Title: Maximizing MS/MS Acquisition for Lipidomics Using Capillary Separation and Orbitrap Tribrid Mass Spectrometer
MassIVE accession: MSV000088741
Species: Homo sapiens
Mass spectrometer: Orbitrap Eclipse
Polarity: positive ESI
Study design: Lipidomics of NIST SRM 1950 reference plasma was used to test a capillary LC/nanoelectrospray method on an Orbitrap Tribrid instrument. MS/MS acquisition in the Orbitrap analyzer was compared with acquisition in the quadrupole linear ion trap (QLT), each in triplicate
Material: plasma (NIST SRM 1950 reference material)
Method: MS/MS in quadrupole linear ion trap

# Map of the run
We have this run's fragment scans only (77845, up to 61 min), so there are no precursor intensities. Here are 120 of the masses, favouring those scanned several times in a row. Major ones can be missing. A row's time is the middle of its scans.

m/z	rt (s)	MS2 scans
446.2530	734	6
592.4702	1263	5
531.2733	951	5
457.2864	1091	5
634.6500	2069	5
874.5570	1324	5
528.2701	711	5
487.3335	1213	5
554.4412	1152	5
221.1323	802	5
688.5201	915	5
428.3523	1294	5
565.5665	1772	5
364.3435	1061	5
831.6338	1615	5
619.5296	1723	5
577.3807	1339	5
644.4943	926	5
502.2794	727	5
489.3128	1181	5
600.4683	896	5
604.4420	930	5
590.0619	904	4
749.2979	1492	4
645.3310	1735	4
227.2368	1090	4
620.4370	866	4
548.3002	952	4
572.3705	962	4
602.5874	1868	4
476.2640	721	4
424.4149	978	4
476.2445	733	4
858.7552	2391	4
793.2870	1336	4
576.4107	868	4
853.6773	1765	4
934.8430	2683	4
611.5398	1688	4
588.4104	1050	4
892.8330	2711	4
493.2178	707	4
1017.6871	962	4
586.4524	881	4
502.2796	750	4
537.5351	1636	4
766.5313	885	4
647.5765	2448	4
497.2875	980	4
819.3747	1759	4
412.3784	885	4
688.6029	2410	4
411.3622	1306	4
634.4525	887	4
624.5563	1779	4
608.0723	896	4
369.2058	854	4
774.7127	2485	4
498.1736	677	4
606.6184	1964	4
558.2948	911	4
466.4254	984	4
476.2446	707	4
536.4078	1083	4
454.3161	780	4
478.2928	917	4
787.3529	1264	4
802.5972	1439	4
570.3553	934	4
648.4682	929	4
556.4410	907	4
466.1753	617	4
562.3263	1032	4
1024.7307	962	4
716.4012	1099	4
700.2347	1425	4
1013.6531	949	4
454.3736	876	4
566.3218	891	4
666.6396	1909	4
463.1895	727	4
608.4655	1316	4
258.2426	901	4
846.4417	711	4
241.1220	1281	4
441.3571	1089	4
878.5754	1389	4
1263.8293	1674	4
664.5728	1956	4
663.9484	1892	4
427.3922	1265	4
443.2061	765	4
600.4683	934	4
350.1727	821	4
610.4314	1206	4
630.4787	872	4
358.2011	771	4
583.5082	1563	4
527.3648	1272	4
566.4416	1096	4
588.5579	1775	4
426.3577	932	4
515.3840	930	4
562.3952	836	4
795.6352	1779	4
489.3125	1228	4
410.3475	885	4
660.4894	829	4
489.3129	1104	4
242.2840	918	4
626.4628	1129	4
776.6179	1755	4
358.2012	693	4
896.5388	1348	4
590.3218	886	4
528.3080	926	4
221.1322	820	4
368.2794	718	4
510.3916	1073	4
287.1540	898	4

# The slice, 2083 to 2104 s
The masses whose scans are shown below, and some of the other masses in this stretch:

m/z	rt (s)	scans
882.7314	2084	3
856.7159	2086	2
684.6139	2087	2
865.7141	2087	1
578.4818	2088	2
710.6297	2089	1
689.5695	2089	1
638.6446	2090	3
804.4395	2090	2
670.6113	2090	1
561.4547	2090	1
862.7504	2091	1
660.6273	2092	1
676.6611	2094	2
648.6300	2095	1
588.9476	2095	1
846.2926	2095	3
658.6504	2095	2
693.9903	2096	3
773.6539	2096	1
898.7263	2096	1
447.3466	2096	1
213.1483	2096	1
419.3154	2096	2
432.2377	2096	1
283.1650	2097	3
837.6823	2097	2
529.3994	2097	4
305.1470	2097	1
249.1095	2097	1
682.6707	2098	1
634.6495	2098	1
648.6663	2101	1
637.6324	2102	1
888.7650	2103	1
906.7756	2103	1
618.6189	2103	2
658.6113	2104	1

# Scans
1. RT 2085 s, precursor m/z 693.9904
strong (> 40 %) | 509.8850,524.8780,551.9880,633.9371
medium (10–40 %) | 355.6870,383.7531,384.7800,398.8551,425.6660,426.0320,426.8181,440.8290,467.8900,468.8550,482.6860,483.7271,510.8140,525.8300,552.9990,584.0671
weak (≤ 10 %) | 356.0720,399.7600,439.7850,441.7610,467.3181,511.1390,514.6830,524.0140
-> Reads as inorganic or metal-containing ion.

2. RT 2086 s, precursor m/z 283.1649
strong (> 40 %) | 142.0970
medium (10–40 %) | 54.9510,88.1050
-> Tentative composition C14H23N2O4+. A better scan would help confirm this. Some main peaks are unassigned, so the spectrum may be mixed.

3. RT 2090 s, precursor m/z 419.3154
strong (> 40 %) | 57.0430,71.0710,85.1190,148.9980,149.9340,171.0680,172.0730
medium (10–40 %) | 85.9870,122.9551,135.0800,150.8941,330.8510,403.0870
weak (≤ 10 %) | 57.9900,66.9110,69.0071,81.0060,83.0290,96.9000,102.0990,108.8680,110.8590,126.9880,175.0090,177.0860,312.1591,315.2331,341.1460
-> Tentative composition C26H43O4+. Some main peaks are unassigned, so the spectrum may be mixed.

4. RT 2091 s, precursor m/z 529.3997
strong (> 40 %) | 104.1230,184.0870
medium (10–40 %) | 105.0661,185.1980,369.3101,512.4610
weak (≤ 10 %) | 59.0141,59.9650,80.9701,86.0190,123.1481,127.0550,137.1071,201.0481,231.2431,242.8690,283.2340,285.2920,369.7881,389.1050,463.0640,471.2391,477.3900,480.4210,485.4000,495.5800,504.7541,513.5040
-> Tentative composition C32H53N2O4+. Some main peaks are unassigned, so the spectrum may be mixed.

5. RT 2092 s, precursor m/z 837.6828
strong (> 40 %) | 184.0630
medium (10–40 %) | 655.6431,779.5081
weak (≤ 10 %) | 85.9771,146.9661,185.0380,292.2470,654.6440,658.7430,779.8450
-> Ion formula C47H95N2NaO6P+; adduct and structure open. Another ion of the same compound would help confirm this.

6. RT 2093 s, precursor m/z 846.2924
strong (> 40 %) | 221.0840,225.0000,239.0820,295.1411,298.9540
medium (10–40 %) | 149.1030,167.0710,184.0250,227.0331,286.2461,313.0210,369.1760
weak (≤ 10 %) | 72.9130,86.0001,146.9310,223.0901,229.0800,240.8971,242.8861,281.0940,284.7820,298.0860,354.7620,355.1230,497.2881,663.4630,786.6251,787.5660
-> Reads as siloxane background ion. A better scan would help confirm this.

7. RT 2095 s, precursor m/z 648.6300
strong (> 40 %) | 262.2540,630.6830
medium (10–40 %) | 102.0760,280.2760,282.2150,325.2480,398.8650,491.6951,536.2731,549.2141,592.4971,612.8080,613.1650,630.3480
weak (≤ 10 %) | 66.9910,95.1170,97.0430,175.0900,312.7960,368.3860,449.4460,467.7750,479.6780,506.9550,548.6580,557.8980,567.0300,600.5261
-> Tentative composition C42H82NO3+.

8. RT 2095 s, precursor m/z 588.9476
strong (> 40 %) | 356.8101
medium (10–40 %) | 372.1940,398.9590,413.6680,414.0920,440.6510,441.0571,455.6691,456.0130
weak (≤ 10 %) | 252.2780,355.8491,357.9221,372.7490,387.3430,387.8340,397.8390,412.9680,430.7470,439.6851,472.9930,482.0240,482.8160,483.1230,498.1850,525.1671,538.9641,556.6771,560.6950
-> Reads as inorganic or metal-containing ion.

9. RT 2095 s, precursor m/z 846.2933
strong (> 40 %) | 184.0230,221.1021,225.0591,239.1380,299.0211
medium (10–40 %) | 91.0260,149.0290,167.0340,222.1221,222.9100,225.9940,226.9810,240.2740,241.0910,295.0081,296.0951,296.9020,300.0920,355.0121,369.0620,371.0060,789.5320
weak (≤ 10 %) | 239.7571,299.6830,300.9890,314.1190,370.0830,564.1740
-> Reads as siloxane background ion. A better scan would help confirm this.

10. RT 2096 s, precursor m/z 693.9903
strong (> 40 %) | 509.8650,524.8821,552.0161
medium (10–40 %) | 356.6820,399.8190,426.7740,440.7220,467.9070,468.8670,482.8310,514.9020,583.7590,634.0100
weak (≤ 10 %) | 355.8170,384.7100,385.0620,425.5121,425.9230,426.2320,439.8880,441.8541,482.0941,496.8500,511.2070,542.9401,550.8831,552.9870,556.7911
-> Reads as inorganic or metal-containing ion.

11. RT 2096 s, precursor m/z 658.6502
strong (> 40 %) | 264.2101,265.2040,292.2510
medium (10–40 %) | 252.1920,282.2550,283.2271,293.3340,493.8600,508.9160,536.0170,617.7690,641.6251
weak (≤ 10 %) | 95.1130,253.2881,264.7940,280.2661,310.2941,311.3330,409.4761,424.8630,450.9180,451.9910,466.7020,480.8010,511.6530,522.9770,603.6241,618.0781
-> Ion formula C44H84NO2+; adduct and structure open. A better scan would help confirm this.

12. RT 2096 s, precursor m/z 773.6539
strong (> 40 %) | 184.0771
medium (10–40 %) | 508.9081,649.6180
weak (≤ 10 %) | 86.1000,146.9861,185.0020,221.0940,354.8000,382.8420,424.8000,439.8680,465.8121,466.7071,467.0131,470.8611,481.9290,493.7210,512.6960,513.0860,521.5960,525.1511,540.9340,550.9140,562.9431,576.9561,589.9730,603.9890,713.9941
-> Tentative composition C44H90N2O6P+.

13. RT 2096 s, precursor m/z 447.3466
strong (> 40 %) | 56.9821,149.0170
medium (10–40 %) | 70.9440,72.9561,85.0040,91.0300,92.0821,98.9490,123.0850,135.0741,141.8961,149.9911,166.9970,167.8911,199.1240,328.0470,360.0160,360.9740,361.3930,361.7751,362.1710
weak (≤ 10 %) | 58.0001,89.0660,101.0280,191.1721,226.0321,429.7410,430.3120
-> Tentative composition C28H47O4+. Some main peaks are unassigned, so the spectrum may be mixed.

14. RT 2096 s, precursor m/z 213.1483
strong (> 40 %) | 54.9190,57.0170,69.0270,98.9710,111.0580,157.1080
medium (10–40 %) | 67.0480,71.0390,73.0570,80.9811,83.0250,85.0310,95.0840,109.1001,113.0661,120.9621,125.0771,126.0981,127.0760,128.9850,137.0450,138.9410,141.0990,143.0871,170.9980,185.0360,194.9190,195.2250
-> Not annotated.

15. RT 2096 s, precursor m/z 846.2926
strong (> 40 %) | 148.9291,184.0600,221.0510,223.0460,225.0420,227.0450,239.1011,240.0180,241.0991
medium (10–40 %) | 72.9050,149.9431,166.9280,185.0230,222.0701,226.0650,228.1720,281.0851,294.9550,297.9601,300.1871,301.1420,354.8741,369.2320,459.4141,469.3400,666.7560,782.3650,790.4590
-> Reads as siloxane background ion. A better scan would help confirm this.

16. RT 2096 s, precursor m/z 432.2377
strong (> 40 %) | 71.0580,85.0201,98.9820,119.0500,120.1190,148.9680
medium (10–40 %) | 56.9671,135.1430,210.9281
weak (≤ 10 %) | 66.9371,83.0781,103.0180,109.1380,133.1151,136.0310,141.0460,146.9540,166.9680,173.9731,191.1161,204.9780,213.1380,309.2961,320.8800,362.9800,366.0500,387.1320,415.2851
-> Tentative composition C24H34NO6+. A better scan would help confirm this. Some main peaks are unassigned, so the spectrum may be mixed.

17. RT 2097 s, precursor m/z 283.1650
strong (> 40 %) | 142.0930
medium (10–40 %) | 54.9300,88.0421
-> Tentative composition C14H23N2O4+. A better scan would help confirm this. Some main peaks are unassigned, so the spectrum may be mixed.

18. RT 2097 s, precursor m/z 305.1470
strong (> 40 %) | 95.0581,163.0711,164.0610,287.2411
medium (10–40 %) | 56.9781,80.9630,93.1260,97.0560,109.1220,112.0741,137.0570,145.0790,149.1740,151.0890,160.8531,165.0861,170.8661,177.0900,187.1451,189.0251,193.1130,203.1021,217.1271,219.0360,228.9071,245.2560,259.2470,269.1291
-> Tentative composition C14H22N2NaO4+. Another ion of the same compound would help confirm this.

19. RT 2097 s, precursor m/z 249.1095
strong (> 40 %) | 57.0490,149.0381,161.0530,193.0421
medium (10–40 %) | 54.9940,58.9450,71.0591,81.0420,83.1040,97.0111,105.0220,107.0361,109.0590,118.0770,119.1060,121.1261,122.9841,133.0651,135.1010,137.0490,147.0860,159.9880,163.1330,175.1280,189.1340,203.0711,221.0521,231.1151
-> Tentative composition C12H18NaO4+. Some main peaks are unassigned, so the spectrum may be mixed.

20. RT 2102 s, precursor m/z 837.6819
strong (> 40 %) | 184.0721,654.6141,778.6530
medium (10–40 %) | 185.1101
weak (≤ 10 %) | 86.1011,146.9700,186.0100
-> Ion formula C47H95N2NaO6P+; adduct and structure open. Another ion of the same compound would help confirm this.

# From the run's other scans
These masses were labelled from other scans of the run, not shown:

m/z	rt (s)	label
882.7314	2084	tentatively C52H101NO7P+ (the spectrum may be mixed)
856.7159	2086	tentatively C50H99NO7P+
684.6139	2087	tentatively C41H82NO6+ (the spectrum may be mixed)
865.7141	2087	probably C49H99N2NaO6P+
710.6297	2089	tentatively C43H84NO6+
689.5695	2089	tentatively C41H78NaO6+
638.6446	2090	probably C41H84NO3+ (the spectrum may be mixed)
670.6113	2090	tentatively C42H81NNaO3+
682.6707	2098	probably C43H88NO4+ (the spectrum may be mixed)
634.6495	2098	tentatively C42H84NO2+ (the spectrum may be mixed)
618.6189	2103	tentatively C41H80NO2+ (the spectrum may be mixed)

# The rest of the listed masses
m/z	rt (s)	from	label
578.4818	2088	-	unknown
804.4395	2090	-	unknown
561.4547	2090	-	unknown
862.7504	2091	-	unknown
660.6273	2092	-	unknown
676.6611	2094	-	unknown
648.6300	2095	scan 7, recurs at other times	tentatively C42H82NO3+ (perhaps background, or a peak's tail)
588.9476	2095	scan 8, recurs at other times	probably an inorganic or metal-containing ion (perhaps background, or a peak's tail)
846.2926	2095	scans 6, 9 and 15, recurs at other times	probably a siloxane background ion (perhaps background, or a peak's tail)
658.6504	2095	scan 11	probably C44H84NO2+
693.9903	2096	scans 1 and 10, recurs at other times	probably an inorganic or metal-containing ion (perhaps background, or a peak's tail)
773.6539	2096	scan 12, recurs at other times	tentatively C44H90N2O6P+ (perhaps background, or a peak's tail)
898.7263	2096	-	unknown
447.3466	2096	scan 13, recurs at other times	tentatively C28H47O4+ (the spectrum may be mixed) (perhaps background, or a peak's tail)
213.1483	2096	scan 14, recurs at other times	unknown (perhaps background, or a peak's tail)
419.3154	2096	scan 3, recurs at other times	tentatively C26H43O4+ (the spectrum may be mixed) (perhaps background, or a peak's tail)
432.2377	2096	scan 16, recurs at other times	tentatively C24H34NO6+ (the spectrum may be mixed) (perhaps background, or a peak's tail)
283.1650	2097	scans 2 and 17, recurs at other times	tentatively C14H23N2O4+ (the spectrum may be mixed) (perhaps background, or a peak's tail)
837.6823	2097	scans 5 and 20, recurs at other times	probably C47H95N2NaO6P+ (perhaps background, or a peak's tail)
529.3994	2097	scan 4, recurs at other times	tentatively C32H53N2O4+ (the spectrum may be mixed) (perhaps background, or a peak's tail)
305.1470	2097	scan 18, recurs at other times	tentatively C14H22N2NaO4+ (perhaps background, or a peak's tail)
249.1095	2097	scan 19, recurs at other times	tentatively C12H18NaO4+ (the spectrum may be mixed) (perhaps background, or a peak's tail)
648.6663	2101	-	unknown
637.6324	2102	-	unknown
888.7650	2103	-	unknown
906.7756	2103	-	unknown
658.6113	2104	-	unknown